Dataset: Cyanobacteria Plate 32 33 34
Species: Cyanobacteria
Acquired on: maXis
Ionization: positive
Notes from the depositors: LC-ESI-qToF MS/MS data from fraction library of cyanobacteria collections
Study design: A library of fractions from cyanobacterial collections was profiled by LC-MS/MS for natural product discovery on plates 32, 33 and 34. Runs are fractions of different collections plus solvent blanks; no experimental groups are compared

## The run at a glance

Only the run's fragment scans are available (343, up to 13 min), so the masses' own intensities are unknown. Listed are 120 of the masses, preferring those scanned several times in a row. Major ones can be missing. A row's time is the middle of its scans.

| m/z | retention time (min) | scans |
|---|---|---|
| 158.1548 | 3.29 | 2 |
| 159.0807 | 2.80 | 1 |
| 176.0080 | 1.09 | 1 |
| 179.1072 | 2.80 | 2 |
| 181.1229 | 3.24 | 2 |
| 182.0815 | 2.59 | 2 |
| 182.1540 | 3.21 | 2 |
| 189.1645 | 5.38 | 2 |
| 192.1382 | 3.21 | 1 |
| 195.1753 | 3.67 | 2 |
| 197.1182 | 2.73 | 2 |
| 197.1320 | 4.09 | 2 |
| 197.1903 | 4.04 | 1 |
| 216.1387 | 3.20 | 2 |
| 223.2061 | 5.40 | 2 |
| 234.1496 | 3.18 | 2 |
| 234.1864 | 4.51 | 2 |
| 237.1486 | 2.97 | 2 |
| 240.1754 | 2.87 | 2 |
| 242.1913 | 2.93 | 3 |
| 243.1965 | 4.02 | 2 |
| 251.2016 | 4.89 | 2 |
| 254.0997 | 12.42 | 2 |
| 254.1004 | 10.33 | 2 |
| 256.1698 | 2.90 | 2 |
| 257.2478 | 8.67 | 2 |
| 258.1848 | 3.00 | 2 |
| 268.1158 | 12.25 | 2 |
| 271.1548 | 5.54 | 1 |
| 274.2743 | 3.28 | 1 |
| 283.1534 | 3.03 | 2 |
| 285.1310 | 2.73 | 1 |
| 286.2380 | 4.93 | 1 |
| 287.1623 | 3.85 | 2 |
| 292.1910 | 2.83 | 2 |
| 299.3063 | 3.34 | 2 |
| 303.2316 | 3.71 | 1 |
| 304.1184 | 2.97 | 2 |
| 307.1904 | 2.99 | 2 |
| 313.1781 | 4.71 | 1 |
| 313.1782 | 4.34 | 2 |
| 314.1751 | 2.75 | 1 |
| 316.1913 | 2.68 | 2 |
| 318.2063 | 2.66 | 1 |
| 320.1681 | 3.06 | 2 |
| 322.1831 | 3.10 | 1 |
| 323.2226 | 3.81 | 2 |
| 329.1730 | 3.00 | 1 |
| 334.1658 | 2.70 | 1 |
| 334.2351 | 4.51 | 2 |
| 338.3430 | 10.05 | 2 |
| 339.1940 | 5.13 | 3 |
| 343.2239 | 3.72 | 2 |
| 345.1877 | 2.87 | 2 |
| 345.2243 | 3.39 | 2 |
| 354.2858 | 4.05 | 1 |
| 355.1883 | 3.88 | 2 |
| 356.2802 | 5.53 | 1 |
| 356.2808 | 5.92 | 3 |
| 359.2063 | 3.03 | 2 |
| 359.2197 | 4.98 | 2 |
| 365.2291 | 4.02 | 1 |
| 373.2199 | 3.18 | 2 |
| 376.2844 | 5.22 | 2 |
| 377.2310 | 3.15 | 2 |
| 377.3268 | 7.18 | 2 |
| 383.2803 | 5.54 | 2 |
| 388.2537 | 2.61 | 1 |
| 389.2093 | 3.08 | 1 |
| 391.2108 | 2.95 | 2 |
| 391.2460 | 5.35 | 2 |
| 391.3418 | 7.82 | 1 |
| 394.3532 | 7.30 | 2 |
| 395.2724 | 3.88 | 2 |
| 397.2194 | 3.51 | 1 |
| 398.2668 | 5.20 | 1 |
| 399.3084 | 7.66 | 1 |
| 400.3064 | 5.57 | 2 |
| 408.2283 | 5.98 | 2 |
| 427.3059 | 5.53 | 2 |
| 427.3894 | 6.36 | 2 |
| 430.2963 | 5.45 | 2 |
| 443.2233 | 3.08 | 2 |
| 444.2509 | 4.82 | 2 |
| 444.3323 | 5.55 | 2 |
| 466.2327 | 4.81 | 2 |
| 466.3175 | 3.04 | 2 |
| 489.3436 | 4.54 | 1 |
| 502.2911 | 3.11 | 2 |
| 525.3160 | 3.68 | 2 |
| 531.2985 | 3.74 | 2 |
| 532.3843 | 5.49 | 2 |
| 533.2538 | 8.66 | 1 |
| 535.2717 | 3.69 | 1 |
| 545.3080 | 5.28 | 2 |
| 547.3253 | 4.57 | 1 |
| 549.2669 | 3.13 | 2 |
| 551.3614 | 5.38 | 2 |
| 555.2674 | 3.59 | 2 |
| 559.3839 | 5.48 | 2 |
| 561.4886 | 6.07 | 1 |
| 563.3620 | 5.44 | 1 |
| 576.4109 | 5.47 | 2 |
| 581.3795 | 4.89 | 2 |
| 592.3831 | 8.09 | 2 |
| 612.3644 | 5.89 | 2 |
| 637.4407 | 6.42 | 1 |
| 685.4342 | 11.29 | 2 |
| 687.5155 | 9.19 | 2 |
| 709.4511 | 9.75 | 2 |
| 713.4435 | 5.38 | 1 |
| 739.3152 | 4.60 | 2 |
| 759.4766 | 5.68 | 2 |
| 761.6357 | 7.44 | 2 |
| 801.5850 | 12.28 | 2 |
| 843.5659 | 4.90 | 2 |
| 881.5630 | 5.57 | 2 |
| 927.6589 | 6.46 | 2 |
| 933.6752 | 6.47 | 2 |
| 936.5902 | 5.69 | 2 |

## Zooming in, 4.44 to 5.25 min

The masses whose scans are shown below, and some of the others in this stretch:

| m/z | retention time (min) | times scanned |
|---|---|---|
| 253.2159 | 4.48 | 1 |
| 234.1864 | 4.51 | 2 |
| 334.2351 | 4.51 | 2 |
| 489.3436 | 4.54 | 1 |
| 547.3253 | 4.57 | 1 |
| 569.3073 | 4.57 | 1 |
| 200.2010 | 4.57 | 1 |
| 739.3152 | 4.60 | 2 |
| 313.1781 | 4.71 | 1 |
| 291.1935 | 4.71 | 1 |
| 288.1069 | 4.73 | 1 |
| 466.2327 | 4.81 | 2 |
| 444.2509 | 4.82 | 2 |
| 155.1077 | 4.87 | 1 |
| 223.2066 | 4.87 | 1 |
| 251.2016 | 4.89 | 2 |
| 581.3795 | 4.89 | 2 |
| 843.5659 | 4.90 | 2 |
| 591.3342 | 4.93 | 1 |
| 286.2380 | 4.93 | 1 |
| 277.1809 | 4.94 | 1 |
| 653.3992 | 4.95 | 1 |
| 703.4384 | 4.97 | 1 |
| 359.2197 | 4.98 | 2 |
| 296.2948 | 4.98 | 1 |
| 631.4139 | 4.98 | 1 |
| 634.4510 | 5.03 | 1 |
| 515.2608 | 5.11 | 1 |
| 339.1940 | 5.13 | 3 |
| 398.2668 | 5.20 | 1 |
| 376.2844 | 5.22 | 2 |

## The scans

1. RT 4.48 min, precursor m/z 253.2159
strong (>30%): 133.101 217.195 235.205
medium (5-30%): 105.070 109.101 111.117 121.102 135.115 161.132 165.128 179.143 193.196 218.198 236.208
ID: Precursor loses H2O to 235.205, 2 H2O to 217.195. C16H29O2+; most likely C16H28O2 as [M+H]+. No structure assigned. Confidence 0.74.
Possible structures for C16H28O2 [M+H]+ (probability):
  5-[(Z)-dodec-5-enyl]oxolan-2-one, CCCCCCC=CCCCCC1CCC(=O)O1 0.27
  6-[(Z)-undec-4-enyl]oxan-2-one, CCCCCCC=CCCCC1CCCC(=O)O1 0.04
  none of these 0.69

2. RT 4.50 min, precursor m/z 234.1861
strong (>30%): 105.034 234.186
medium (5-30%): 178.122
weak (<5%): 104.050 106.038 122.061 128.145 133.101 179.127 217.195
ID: Precursor loses C4H8 to 178.122. [M+H]+ of C15H23NO; best candidate, uncertain: N,N-dibutylbenzamide, CCCCN(CCCC)C(=O)c1ccccc1. Confidence 0.51. Class: Benzene and substituted derivatives.
Possible structures for C15H23NO [M+H]+ (probability):
  N,N-dibutylbenzamide, CCCCN(CCCC)C(=O)c1ccccc1 0.51
  none of these 0.49

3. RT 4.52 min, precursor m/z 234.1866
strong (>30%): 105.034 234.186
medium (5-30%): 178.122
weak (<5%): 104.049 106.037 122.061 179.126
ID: [M+H]+ of C15H23NO; best candidate, uncertain: N,N-dibutylbenzamide, CCCCN(CCCC)C(=O)c1ccccc1. Confidence 0.51. Class: Benzene and substituted derivatives.
Possible structures for C15H23NO [M+H]+ (probability):
  N,N-dibutylbenzamide, CCCCN(CCCC)C(=O)c1ccccc1 0.51
  none of these 0.49

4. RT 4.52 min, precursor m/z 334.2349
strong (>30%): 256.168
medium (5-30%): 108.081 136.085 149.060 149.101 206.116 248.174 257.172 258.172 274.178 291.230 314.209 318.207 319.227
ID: Precursor loses HNCO to 291.230. Fragments with one fitting formula: 108.081 C7H10N+. Formula: undetermined. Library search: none.

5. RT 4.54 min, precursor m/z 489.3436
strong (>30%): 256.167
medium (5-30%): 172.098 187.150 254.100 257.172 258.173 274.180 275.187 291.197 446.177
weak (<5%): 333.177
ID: Appears at about the same time as scan 2, and the two masses fit one molecule, C15H23NO, as [M+H]+ there and [2M+Na]+ here. That would make the ion C30H46N2NaO2+.

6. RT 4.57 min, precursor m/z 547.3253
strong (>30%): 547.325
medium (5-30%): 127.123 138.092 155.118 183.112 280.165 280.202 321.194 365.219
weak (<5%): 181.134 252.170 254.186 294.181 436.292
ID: C27H43N6O6+; most likely C27H42N6O6 as [M+H]+. No structure assigned. Confidence 0.94. Class: Carboxylic acids and derivatives.
Possible structures for C27H42N6O6 [M+H]+ (probability):
  Westiellamide, CC(C)C1NC(=O)C2N=C(OC2C)C(C(C)C)NC(=O)C2N=C(OC2C)C(C(C)C)NC(=O)C2N=C1OC2C 0.32
  none of these 0.68

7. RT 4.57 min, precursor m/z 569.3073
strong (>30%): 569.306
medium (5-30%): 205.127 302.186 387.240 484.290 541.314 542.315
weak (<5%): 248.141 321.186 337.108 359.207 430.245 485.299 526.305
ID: Comes out with scan 6, and together they fit one molecule, C27H42N6O6, as [M+H]+ there and [M+Na]+ here. So this ion is probably C27H42N6NaO6+.

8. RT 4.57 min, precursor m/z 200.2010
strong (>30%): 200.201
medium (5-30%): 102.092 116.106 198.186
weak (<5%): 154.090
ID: C12H26NO+; most likely C12H25NO as [M+H]+. No structure assigned.

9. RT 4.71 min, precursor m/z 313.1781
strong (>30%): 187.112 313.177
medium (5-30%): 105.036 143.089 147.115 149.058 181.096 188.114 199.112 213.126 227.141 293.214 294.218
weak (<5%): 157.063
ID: Best ion formula, uncertain: C18H26NaO3+. Another ion of the same compound would help confirm this. Confidence 0.79.

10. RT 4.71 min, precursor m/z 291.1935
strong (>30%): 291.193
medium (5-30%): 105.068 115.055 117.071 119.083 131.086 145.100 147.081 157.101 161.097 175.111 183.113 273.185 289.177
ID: Fragments with one fitting formula: 157.101 C12H13+. Formula: undetermined. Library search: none.

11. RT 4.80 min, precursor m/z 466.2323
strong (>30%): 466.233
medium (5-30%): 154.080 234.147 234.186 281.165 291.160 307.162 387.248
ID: Best ion formula, uncertain: C26H32N3O5+. A better scan would help confirm this. Confidence 0.78.

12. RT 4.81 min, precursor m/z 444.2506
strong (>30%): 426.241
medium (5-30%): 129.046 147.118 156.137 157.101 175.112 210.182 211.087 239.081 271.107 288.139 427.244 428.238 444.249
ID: Precursor loses H2O to 426.241. Fragments with one fitting formula: 157.101 C12H13+. Formula: undetermined. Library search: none.

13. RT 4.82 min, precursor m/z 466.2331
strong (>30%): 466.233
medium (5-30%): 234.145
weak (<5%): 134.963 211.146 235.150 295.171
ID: Best ion formula, uncertain: C26H32N3O5+. A better scan would help confirm this. Confidence 0.79.

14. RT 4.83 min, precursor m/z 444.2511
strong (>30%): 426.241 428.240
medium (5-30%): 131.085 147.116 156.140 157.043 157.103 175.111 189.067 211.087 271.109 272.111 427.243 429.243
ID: Precursor loses H2O to 426.241. Fragments with one fitting formula: 147.116 C11H15+, 131.085 C10H11+. Formula: undetermined. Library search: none.

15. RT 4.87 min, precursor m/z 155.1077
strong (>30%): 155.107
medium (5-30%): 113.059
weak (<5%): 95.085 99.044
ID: Precursor loses C4H8 to 99.044. C9H15O2+; most likely C9H14O2 as [M+H]+. No structure assigned. Confidence 0.72.

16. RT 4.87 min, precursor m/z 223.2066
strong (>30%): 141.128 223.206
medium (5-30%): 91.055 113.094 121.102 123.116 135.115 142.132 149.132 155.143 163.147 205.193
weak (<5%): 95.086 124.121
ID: Ion formula C15H27O+; adduct and structure open. Confidence 1.00.

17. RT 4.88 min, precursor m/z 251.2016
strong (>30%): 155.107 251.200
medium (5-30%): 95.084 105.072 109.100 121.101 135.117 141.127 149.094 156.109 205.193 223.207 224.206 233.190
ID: Ion formula C16H27O2+; adduct and structure open. Confidence 0.98.
Possible structures for C16H26O2 [M+H]+ (probability):
  Sclareolide, CC1(C)CCCC2(C)C1CCC1(C)OC(=O)CC12 0.22
  none of these 0.78

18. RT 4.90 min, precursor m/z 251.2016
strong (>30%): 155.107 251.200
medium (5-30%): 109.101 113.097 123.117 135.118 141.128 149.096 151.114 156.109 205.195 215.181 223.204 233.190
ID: Ion formula C16H27O2+; adduct and structure open. Confidence 0.98.

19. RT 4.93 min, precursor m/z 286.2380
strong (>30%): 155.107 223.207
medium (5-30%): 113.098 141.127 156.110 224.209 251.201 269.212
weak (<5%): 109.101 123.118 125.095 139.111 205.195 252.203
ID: Best ion formula, uncertain: C16H32NO3+. Confidence 0.78.

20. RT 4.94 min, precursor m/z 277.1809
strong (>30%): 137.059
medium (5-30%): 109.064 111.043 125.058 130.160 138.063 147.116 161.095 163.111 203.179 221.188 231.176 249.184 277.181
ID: Ion formula C17H25O3+; adduct and structure open. Confidence 0.99.

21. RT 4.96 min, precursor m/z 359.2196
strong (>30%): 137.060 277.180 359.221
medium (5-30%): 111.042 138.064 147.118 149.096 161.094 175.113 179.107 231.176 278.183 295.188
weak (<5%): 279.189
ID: Best ion formula, uncertain: C20H32NaO4+. Confidence 0.63.

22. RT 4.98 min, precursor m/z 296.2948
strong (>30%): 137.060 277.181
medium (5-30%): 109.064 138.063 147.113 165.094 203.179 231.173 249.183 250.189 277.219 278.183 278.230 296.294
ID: Best ion formula, uncertain: C19H38NO+. The call may need more than this one scan. Much of the strong signal is not assigned to this ion.

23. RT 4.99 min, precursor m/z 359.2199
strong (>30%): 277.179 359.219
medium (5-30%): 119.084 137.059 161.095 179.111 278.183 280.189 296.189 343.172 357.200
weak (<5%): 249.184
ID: Best ion formula, uncertain: C20H32NaO4+. Confidence 0.63.

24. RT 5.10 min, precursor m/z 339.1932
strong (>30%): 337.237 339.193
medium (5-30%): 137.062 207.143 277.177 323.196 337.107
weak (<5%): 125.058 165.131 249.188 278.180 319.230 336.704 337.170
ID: Best ion formula, uncertain: C20H28NaO3+. A better scan would help confirm this.

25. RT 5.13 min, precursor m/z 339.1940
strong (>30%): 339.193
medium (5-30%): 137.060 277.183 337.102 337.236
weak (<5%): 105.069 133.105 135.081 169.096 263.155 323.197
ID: Best ion formula, uncertain: C20H28NaO3+. A better scan would help confirm this.

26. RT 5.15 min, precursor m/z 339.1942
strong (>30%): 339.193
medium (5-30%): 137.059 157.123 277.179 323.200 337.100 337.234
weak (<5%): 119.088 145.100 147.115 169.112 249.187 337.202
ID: Best ion formula, uncertain: C20H28NaO3+. A better scan would help confirm this.

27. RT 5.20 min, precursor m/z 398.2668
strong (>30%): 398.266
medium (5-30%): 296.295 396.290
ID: Best ion formula, uncertain: C23H37NNaO3+. Another ion of the same compound would help confirm this.

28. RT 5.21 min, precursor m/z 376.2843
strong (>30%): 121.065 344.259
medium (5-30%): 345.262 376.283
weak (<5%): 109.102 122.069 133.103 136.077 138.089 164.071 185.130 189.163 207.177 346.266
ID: Precursor loses CH4O to 344.259. Best ion formula, uncertain: C23H38NO3+. A better scan would help confirm this. Confidence 0.85.

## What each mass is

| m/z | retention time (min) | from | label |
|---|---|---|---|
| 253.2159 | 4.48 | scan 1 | probably C16H28O2 [M+H]+ |
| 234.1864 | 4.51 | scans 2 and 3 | tentatively N,N-dibutylbenzamide, C15H23NO [M+H]+, usually a lab contaminant |
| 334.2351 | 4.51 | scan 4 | unknown |
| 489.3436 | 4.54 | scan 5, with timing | probably [2M+Na]+ of the molecule that gives 234.1864 (tentatively N,N-dibutylbenzamide), usually a lab contaminant |
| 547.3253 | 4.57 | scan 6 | probably C27H42N6O6 [M+H]+ |
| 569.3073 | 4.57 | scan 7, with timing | probably [M+Na]+ of the molecule that gives 547.3253 (C27H42N6O6) |
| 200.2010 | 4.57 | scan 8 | probably C12H25NO [M+H]+ |
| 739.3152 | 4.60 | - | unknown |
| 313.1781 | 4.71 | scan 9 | tentatively C18H26NaO3+ |
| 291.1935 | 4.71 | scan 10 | unknown |
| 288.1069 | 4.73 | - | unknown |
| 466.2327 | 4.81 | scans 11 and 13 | tentatively C26H32N3O5+ |
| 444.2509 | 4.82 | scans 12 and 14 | unknown |
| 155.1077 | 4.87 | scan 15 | probably C9H14O2 [M+H]+ |
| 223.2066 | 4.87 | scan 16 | C15H27O+ |
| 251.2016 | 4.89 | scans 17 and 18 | C16H27O2+ |
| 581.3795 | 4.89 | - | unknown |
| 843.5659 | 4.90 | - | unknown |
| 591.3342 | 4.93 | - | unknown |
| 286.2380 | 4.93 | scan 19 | tentatively C16H32NO3+ |
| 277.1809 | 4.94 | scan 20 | C17H25O3+ |
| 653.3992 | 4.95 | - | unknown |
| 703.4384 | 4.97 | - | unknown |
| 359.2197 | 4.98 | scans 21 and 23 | tentatively C20H32NaO4+ |
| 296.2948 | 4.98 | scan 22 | tentatively C19H38NO+ (the spectrum may be mixed) |
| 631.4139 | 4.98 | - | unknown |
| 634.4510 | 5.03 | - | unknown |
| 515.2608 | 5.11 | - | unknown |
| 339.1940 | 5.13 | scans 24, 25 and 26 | tentatively C20H28NaO3+ |
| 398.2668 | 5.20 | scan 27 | tentatively C23H37NNaO3+ |
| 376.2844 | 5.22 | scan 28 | tentatively C23H38NO3+ |

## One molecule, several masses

- At 4.51 min, 2 masses probably come from one molecule, tentatively N,N-dibutylbenzamide (C15H23NO), usually a lab contaminant: 234.1864 [M+H]+ and 489.3436 [2M+Na]+.
- At 4.57 min, 2 masses probably come from one molecule, C27H42N6O6: 547.3253 [M+H]+ and 569.3073 [M+Na]+.